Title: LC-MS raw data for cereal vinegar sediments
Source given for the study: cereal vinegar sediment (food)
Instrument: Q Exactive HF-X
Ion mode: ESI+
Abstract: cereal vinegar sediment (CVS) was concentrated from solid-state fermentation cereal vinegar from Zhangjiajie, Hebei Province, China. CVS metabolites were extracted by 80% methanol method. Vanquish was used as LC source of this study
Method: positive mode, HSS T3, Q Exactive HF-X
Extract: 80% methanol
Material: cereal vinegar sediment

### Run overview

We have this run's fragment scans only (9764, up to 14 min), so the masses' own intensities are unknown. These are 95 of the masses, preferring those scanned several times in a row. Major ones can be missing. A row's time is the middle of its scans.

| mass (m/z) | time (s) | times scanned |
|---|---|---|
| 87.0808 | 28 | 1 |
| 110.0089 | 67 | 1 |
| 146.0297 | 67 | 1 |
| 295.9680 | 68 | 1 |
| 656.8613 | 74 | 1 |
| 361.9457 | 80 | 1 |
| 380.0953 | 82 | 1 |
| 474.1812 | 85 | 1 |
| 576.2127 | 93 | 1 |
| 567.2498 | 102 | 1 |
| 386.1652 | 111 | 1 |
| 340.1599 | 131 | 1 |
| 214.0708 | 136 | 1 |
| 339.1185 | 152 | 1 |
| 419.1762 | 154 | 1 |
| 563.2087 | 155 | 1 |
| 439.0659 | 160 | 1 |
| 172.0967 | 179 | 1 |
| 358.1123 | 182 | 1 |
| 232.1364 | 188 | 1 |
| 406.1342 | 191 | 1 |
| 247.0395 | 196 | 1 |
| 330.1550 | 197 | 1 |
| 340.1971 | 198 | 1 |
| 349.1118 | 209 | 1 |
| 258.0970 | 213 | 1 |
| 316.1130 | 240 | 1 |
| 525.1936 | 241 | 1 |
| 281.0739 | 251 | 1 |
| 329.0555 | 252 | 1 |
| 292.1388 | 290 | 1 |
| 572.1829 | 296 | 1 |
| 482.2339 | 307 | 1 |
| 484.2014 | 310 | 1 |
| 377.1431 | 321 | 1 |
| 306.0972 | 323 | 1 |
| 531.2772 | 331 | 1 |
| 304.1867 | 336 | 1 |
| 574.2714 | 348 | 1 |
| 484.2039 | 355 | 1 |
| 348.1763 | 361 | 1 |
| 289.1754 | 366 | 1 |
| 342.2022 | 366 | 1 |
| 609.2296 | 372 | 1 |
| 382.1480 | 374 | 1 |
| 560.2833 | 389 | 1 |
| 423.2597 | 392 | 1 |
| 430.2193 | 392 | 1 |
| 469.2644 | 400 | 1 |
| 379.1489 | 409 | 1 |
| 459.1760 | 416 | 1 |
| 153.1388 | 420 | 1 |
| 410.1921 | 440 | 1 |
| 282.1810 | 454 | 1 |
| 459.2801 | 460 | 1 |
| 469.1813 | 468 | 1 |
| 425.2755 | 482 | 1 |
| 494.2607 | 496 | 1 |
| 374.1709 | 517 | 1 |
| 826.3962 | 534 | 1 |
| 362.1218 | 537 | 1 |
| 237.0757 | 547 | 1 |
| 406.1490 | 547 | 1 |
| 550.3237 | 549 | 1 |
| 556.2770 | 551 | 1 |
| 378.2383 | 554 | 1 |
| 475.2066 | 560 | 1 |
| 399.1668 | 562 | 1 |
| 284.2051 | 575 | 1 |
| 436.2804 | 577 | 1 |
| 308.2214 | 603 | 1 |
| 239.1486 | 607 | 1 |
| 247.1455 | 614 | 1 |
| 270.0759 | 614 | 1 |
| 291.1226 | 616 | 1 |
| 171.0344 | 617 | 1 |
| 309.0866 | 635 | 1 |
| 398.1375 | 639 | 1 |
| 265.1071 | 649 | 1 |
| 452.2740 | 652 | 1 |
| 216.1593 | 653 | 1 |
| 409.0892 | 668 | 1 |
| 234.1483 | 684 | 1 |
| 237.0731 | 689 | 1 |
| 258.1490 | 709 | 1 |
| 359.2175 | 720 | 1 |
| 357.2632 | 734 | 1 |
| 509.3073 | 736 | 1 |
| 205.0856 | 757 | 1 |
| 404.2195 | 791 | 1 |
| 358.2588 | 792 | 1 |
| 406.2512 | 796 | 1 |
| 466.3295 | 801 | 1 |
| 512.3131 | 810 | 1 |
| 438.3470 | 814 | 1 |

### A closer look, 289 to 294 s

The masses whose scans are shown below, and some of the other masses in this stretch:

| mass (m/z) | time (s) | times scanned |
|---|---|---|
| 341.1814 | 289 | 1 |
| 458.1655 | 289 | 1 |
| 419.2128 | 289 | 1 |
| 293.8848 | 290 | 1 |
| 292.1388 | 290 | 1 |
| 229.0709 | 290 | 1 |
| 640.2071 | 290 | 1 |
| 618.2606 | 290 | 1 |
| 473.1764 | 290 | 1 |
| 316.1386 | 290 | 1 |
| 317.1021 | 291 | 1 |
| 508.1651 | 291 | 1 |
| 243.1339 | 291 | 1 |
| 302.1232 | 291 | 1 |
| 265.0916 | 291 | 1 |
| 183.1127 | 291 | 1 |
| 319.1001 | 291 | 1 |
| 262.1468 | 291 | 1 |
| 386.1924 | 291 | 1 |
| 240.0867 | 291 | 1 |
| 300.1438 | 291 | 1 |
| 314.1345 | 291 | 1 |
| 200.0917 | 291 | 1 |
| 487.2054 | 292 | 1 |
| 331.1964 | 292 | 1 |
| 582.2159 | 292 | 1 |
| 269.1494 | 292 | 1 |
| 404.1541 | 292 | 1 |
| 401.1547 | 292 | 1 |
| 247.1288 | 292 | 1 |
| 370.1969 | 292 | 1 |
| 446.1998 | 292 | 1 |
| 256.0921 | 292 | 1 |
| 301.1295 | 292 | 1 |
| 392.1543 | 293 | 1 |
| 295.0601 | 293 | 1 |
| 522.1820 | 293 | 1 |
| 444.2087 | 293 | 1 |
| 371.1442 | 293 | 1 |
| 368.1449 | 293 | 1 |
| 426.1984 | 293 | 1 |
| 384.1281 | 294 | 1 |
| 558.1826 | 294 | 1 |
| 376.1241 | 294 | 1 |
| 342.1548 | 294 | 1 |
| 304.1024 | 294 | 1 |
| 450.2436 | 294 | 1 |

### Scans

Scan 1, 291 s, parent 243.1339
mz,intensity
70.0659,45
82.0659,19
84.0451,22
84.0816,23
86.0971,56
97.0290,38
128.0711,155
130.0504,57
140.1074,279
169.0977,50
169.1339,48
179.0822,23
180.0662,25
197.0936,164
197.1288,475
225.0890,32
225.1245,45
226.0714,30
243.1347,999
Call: C11H19N2O4+; most likely C11H18N2O4 as [M+H]+. No structure assigned. Class: Carboxylic acids and derivatives.
Assigned peaks: m/z 70.0659 C4H8N+; m/z 82.0659 C5H8N+; m/z 84.0451 C4H6NO+; m/z 84.0816 C5H10N+; m/z 86.0971 C5H12N+; m/z 97.0290 C5H5O2+; m/z 128.0711 C6H10NO2+; m/z 130.0504 C5H8NO3+; m/z 140.1074 C8H14NO+; m/z 169.0977 C8H13N2O2+; m/z 169.1339 C9H17N2O+; m/z 179.0822 C9H11N2O2+; m/z 180.0662 C9H10NO3+; m/z 197.0936 C9H13N2O3+; m/z 197.1288 C10H17N2O2+; m/z 225.1245 C11H17N2O3+; m/z 243.1347 C11H19N2O4+ (precursor)

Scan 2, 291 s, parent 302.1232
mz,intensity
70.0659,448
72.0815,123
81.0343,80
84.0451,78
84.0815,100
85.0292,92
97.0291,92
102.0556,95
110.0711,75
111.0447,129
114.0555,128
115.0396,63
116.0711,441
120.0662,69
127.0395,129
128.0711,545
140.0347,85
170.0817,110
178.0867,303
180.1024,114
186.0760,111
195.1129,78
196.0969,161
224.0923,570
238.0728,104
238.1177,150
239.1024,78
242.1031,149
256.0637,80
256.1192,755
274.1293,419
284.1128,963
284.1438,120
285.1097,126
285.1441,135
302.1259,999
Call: Ion formula C13H20NO7+; adduct and structure open. Class: Carboxylic acids and derivatives.
Assigned peaks: m/z 70.0659 C4H8N+; m/z 72.0815 C4H10N+; m/z 81.0343 C5H5O+; m/z 84.0451 C4H6NO+; m/z 84.0815 C5H10N+; m/z 85.0292 C4H5O2+; m/z 97.0291 C5H5O2+; m/z 102.0556 C4H8NO2+; m/z 111.0447 C6H7O2+; m/z 114.0555 C5H8NO2+; m/z 115.0396 C5H7O3+; m/z 116.0711 C5H10NO2+; m/z 120.0662 C4H10NO3+; m/z 127.0395 C6H7O3+; m/z 128.0711 C6H10NO2+; m/z 140.0347 C6H6NO3+; m/z 170.0817 C8H12NO3+; m/z 178.0867 C10H12NO2+; m/z 180.1024 C10H14NO2+; m/z 186.0760 C8H12NO4+; m/z 196.0969 C10H14NO3+; m/z 224.0923 C11H14NO4+; m/z 238.0728 C11H12NO5+; m/z 242.1031 C11H16NO5+; m/z 256.1192 C12H18NO5+; m/z 274.1293 C12H20NO6+; m/z 302.1259 C13H20NO7+ (precursor)

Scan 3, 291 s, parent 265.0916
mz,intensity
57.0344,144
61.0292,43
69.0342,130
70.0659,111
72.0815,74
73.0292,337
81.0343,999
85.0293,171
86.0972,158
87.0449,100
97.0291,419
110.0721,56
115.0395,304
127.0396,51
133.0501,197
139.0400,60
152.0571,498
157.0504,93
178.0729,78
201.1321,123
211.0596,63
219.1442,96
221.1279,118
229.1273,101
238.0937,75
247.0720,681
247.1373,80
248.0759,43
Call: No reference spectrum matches. Formula: undetermined. Mass differences fit C5H8O4 to 133.0501, C6H12O6 to 85.0293. Small ions: 157.0504 C7H9O4+, 139.0400 C7H7O3+, 133.0501 C5H9O4+, 127.0396 C6H7O3+, 115.0395 C5H7O3+, 110.0721 C5H8N3+, 97.0291 C5H5O2+, 87.0449 C4H7O2+, 86.0972 C5H12N+, 85.0293 C4H5O2+, 81.0343 C5H5O+, 73.0292 C3H5O2+, 72.0815 C4H10N+, 70.0659 C4H8N+, 69.0342 C4H5O+. Possible markers: 86.0972 (leucine or isoleucine immonium).

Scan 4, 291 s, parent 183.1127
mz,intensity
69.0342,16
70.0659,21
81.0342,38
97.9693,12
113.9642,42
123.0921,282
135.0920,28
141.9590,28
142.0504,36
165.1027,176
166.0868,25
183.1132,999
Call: Ion formula C9H15N2O2+; adduct and structure open.
Assigned peaks: m/z 69.0342 C4H5O+; m/z 70.0659 C4H8N+; m/z 81.0342 C5H5O+; m/z 123.0921 C7H11N2+; m/z 135.0920 C8H11N2+; m/z 165.1027 C9H13N2O+; m/z 166.0868 C9H12NO2+; m/z 183.1132 C9H15N2O2+ (precursor)

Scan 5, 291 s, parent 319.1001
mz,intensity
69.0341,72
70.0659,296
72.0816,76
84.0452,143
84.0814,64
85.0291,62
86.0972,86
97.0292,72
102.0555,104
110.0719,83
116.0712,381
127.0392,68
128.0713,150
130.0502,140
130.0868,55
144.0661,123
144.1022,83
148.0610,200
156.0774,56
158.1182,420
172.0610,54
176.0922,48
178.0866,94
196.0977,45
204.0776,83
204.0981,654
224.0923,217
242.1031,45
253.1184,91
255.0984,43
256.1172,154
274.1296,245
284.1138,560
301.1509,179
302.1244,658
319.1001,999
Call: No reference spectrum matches. Formula: undetermined. Small ions: 156.0774 C6H10N3O2+, 148.0610 C5H10NO4+, 144.1022 C7H14NO2+, 144.0661 C6H10NO3+, 130.0868 C6H12NO2+, 130.0502 C5H8NO3+, 128.0713 C6H10NO2+, 127.0392 C6H7O3+, 116.0712 C5H10NO2+, 110.0719 C5H8N3+, 102.0555 C4H8NO2+, 97.0292 C5H5O2+, 86.0972 C5H12N+, 85.0291 C4H5O2+, 84.0814 C5H10N+, 84.0452 C4H6NO+, 72.0816 C4H10N+, 70.0659 C4H8N+, 69.0341 C4H5O+. Possible markers: 84.0452 (glutamate or glutamine fragment), 70.0659 (proline immonium).

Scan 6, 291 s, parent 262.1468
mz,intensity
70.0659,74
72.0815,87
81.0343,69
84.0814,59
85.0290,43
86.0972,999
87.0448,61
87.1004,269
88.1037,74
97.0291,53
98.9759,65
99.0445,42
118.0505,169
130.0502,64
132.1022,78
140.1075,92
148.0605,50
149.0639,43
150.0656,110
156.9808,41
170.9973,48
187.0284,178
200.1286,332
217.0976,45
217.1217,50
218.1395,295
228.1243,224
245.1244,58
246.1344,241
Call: Best ion formula, uncertain: C12H24NO3S+. This spectrum alone may not be enough to confirm it.
Assigned peaks: m/z 70.0659 C4H8N+; m/z 72.0815 C4H10N+; m/z 81.0343 C5H5O+; m/z 84.0814 C5H10N+; m/z 85.0290 C4H5O2+; m/z 86.0972 C5H12N+; m/z 87.0448 C4H7O2+; m/z 97.0291 C5H5O2+; m/z 99.0445 C5H7O2+; m/z 118.0505 C4H8NO3+; m/z 130.0502 C5H8NO3+; m/z 132.1022 C6H14NO2+; m/z 140.1075 C8H14NO+; m/z 149.0639 C6H13O2S+; m/z 200.1286 C10H18NO3+

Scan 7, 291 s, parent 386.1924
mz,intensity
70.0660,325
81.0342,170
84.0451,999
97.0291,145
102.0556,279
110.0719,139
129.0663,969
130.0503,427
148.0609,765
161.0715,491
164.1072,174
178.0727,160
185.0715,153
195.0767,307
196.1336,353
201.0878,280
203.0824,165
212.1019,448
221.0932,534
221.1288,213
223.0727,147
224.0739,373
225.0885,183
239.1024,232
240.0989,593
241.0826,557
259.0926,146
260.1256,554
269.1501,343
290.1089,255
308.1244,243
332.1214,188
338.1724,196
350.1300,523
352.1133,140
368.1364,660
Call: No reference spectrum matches. Formula candidates: C17H28N3O7+, score 0.15. Small ions: 130.0503 C5H8NO3+, 129.0663 C5H9N2O2+, 110.0719 C5H8N3+, 102.0556 C4H8NO2+, 97.0291 C5H5O2+, 84.0451 C4H6NO+, 81.0342 C5H5O+, 70.0660 C4H8N+. Possible markers: 84.0451 (glutamate or glutamine fragment), 70.0660 (proline immonium).

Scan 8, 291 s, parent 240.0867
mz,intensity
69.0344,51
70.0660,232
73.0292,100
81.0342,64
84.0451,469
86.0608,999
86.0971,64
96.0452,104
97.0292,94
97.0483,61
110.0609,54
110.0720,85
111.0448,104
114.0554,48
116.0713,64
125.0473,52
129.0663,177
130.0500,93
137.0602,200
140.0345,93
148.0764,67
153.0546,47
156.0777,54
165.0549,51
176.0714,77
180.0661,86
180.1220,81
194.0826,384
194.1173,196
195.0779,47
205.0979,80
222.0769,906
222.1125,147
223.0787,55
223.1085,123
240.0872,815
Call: C11H14NO5+; most likely C11H13NO5 as [M+H]+. No structure assigned.
Assigned peaks: m/z 69.0344 C4H5O+; m/z 70.0660 C4H8N+; m/z 73.0292 C3H5O2+; m/z 81.0342 C5H5O+; m/z 84.0451 C4H6NO+; m/z 86.0608 C4H8NO+; m/z 96.0452 C5H6NO+; m/z 97.0292 C5H5O2+; m/z 110.0609 C6H8NO+; m/z 111.0448 C6H7O2+; m/z 114.0554 C5H8NO2+; m/z 116.0713 C5H10NO2+; m/z 130.0500 C5H8NO3+; m/z 137.0602 C8H9O2+; m/z 140.0345 C6H6NO3+; m/z 148.0764 C9H10NO+; m/z 153.0546 C8H9O3+; m/z 165.0549 C9H9O3+; m/z 176.0714 C10H10NO2+; m/z 180.0661 C9H10NO3+; m/z 194.0826 C10H12NO3+; m/z 222.0769 C11H12NO4+; m/z 240.0872 C11H14NO5+ (precursor)

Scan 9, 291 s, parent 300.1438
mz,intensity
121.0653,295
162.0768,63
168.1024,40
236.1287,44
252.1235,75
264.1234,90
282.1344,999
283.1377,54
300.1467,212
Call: C14H22NO6+; most likely C14H21NO6 as [M+H]+. No structure assigned.
Chance of each structure for C14H21NO6 [M+H]+: Oc1ccc(CCNCC2(O)OCC(O)C(O)C2O)cc1 (in silico) 6%; OCC1OC(O)(CNCCc2ccc(O)cc2)C(O)C1O (in silico) 5%; other 89%
Assigned peaks: m/z 121.0653 C8H9O+; m/z 162.0768 C6H12NO4+; m/z 168.1024 C9H14NO2+; m/z 236.1287 C13H18NO3+; m/z 252.1235 C13H18NO4+; m/z 264.1234 C14H18NO4+; m/z 282.1344 C14H20NO5+; m/z 300.1467 C14H22NO6+ (precursor)

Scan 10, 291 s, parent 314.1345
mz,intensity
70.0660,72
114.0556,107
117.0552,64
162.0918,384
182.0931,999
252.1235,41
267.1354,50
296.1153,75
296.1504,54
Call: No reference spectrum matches. Formula candidates: C13H20N3O6+, score 0.55. Top candidate: [M+H]+ of C13H19N3O6. Under C13H20N3O6+: assigned product ions: 182.0931 C8H12N3O2+, 162.0918 C10H12NO+, 117.0552 C5H9O3+, 114.0556 C5H8NO2+, 70.0660 C4H8N+. Mass differences fit C5H8O4 to 182.0931.

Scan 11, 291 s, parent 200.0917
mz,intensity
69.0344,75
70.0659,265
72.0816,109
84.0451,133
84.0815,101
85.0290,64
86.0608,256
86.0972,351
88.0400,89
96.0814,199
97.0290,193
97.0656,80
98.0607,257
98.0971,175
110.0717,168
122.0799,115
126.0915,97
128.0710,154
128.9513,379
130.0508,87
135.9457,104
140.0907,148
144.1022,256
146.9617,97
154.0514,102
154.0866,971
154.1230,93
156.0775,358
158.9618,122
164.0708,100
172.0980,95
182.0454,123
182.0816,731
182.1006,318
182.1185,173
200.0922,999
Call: Ion formula C9H14NO4+; adduct and structure open.
Assigned peaks: m/z 69.0344 C4H5O+; m/z 70.0659 C4H8N+; m/z 72.0816 C4H10N+; m/z 84.0451 C4H6NO+; m/z 84.0815 C5H10N+; m/z 85.0290 C4H5O2+; m/z 86.0608 C4H8NO+; m/z 86.0972 C5H12N+; m/z 88.0400 C3H6NO2+; m/z 96.0814 C6H10N+; m/z 97.0290 C5H5O2+; m/z 97.0656 C6H9O+; m/z 98.0607 C5H8NO+; m/z 98.0971 C6H12N+; m/z 126.0915 C7H12NO+; m/z 128.0710 C6H10NO2+; m/z 130.0508 C5H8NO3+; m/z 144.1022 C7H14NO2+; m/z 154.0514 C7H8NO3+; m/z 154.0866 C8H12NO2+; m/z 164.0708 C9H10NO2+; m/z 172.0980 C8H14NO3+; m/z 182.0816 C9H12NO3+; m/z 200.0922 C9H14NO4+ (precursor)

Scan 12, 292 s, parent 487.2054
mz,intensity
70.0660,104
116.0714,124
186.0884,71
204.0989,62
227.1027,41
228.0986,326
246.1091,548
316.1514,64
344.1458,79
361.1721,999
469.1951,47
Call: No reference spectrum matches. Formula: undetermined. Small ions: 116.0714 C5H10NO2+, 70.0660 C4H8N+.

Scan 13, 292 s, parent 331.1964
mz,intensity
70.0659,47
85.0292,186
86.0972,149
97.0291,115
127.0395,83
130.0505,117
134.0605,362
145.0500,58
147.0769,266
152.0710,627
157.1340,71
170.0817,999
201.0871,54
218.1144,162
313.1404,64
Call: Best ion formula, uncertain: C14H27N4O5+. This ion alone may not settle the call.
Assigned peaks: m/z 70.0659 C4H8N+; m/z 85.0292 C4H5O2+; m/z 86.0972 C5H12N+; m/z 97.0291 C5H5O2+; m/z 127.0395 C6H7O3+; m/z 130.0505 C5H8NO3+; m/z 134.0605 C8H8NO+; m/z 145.0500 C6H9O4+; m/z 147.0769 C5H11N2O3+; m/z 152.0710 C8H10NO2+; m/z 157.1340 C8H17N2O+; m/z 170.0817 C8H12NO3+; m/z 201.0871 C8H13N2O4+; m/z 218.1144 C8H16N3O4+

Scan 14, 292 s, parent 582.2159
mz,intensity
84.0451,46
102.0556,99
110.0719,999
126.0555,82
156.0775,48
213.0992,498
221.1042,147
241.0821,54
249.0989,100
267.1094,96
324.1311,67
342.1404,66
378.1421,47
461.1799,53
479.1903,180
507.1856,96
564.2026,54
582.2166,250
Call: Best ion formula, uncertain: C23H32N7O11+.
Assigned peaks: m/z 84.0451 C4H6NO+; m/z 102.0556 C4H8NO2+; m/z 110.0719 C5H8N3+; m/z 126.0555 C6H8NO2+; m/z 156.0775 C6H10N3O2+; m/z 213.0992 C8H13N4O3+; m/z 221.1042 C10H13N4O2+; m/z 241.0821 C10H13N2O5+; m/z 342.1404 C12H24NO10+; m/z 479.1903 C20H27N6O8+; m/z 507.1856 C21H27N6O9+; m/z 582.2166 C23H32N7O11+ (precursor)

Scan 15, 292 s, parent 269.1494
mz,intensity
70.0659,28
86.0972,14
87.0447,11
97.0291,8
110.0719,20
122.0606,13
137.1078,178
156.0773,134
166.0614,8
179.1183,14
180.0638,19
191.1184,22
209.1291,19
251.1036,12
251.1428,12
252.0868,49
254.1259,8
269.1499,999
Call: Best ion formula, uncertain: C13H21N2O4+.
Assigned peaks: m/z 70.0659 C4H8N+; m/z 86.0972 C5H12N+; m/z 87.0447 C4H7O2+; m/z 97.0291 C5H5O2+; m/z 122.0606 C7H8NO+; m/z 137.1078 C8H13N2+; m/z 179.1183 C10H15N2O+; m/z 191.1184 C11H15N2O+; m/z 209.1291 C11H17N2O2+; m/z 269.1499 C13H21N2O4+ (precursor)

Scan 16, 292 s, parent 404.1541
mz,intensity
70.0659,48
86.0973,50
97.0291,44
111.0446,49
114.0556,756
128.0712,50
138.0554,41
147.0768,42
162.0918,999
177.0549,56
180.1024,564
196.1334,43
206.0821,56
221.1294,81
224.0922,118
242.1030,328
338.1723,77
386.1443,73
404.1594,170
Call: The ion is best explained as C17H26NO10+.
Assigned peaks: m/z 70.0659 C4H8N+; m/z 86.0973 C5H12N+; m/z 97.0291 C5H5O2+; m/z 111.0446 C6H7O2+; m/z 114.0556 C5H8NO2+; m/z 128.0712 C6H10NO2+; m/z 138.0554 C7H8NO2+; m/z 162.0918 C10H12NO+; m/z 177.0549 C10H9O3+; m/z 180.1024 C10H14NO2+; m/z 196.1334 C11H18NO2+; m/z 206.0821 C11H12NO3+; m/z 224.0922 C11H14NO4+; m/z 242.1030 C11H16NO5+; m/z 404.1594 C17H26NO10+ (precursor)

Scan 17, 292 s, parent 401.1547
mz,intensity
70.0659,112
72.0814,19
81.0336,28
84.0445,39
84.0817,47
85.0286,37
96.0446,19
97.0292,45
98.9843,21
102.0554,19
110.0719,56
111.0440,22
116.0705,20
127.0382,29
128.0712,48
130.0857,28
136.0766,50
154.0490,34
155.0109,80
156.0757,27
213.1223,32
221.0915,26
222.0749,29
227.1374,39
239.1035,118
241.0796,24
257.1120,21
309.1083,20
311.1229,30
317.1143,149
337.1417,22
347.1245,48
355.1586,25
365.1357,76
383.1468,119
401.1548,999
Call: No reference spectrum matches. Formula candidates: C16H22N6NaO5+, score 0.11. Mass differences fit H2O to 383.1468, 2 H2O to 365.1357, 3 H2O to 347.1245, C6H10O5 to 239.1035. Small ions: 136.0766 C8H10NO+, 128.0712 C6H10NO2+, 110.0719 C5H8N3+, 102.0554 C4H8NO2+, 97.0292 C5H5O2+, 96.0446 C5H6NO+, 85.0286 C4H5O2+, 84.0817 C5H10N+, 84.0445 C4H6NO+, 81.0336 C5H5O+, 72.0814 C4H10N+, 70.0659 C4H8N+. Possible markers: 136.0766 (tyrosine immonium), 110.0719 (histidine immonium), 84.0817 (lysine or pipecolate immonium).

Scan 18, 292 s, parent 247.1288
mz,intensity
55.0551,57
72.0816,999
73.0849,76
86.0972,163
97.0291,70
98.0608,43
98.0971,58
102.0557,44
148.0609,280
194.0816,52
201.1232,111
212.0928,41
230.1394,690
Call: C10H19N2O5+; most likely C10H18N2O5 as [M+H]+. No structure assigned.
Assigned peaks: m/z 55.0551 C4H7+; m/z 72.0816 C4H10N+; m/z 86.0972 C5H12N+; m/z 97.0291 C5H5O2+; m/z 98.0608 C5H8NO+; m/z 98.0971 C6H12N+; m/z 102.0557 C4H8NO2+; m/z 148.0609 C5H10NO4+; m/z 194.0816 C10H12NO3+; m/z 212.0928 C10H14NO4+

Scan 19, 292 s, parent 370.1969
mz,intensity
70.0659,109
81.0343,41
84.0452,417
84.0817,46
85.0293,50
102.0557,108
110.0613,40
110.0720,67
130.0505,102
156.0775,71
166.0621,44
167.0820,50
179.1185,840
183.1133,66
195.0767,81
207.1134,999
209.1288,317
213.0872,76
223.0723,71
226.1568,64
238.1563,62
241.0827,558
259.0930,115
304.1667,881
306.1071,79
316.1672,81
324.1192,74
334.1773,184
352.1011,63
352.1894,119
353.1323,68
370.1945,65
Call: C17H28N3O6+ fits the precursor's mass; [M+H]+ of C17H27N3O6. Structure not assigned.
Assigned peaks: m/z 70.0659 C4H8N+; m/z 81.0343 C5H5O+; m/z 84.0452 C4H6NO+; m/z 84.0817 C5H10N+; m/z 85.0293 C4H5O2+; m/z 102.0557 C4H8NO2+; m/z 110.0613 C6H8NO+; m/z 110.0720 C5H8N3+; m/z 130.0505 C5H8NO3+; m/z 156.0775 C6H10N3O2+; m/z 166.0621 C7H8N3O2+; m/z 167.0820 C8H11N2O2+; m/z 179.1185 C10H15N2O+; m/z 183.1133 C9H15N2O2+; m/z 195.0767 C9H11N2O3+; m/z 207.1134 C11H15N2O2+; m/z 209.1288 C11H17N2O2+; m/z 213.0872 C9H13N2O4+; m/z 223.0723 C10H11N2O4+; m/z 226.1568 C11H20N3O2+; m/z 238.1563 C12H20N3O2+; m/z 241.0827 C10H13N2O5+; m/z 259.0930 C10H15N2O6+; m/z 304.1667 C16H22N3O3+; m/z 316.1672 C17H22N3O3+; m/z 334.1773 C17H24N3O4+; m/z 352.1894 C17H26N3O5+; m/z 370.1945 C17H28N3O6+ (precursor)

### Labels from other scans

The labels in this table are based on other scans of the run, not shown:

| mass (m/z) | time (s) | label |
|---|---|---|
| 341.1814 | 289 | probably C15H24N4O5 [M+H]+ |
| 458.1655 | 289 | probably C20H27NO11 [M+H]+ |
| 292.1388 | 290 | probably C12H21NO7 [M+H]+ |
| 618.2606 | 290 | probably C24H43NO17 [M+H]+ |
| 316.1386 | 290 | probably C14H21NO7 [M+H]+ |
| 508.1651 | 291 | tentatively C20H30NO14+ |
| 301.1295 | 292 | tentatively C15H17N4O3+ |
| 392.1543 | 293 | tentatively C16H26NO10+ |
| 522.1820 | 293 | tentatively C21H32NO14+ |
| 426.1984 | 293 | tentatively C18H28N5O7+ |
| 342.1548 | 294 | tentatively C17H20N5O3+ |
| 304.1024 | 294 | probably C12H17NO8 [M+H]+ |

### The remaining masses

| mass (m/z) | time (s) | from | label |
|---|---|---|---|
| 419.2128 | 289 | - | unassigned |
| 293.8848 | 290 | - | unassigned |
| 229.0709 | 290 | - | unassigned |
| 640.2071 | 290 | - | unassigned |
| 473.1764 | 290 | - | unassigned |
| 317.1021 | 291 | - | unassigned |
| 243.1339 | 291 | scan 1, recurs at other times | probably C11H18N2O4 [M+H]+ (perhaps background, or a peak's tail) |
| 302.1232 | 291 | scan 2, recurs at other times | C13H20NO7+ (perhaps background, or a peak's tail) |
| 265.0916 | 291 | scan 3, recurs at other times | unassigned (perhaps background, or a peak's tail) |
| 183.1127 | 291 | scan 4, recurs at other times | C9H15N2O2+ (perhaps background, or a peak's tail) |
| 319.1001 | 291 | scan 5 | unassigned |
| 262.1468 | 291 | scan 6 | tentatively C12H24NO3S+ |
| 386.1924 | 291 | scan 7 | unassigned |
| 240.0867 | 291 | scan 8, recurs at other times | probably C11H13NO5 [M+H]+ (perhaps background, or a peak's tail) |
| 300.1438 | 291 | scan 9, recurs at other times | probably C14H21NO6 [M+H]+ (perhaps background, or a peak's tail) |
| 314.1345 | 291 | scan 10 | unassigned |
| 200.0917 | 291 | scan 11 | C9H14NO4+ |
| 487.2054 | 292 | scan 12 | unassigned |
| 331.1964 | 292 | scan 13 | tentatively C14H27N4O5+ |
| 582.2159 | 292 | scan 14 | tentatively C23H32N7O11+ |
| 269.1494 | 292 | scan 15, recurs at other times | tentatively C13H21N2O4+ (perhaps background, or a peak's tail) |
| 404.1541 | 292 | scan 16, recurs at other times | C17H26NO10+ (perhaps background, or a peak's tail) |
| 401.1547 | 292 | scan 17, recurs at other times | unassigned (perhaps background, or a peak's tail) |
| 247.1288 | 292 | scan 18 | probably C10H18N2O5 [M+H]+ |
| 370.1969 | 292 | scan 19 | probably C17H27N3O6 [M+H]+ |
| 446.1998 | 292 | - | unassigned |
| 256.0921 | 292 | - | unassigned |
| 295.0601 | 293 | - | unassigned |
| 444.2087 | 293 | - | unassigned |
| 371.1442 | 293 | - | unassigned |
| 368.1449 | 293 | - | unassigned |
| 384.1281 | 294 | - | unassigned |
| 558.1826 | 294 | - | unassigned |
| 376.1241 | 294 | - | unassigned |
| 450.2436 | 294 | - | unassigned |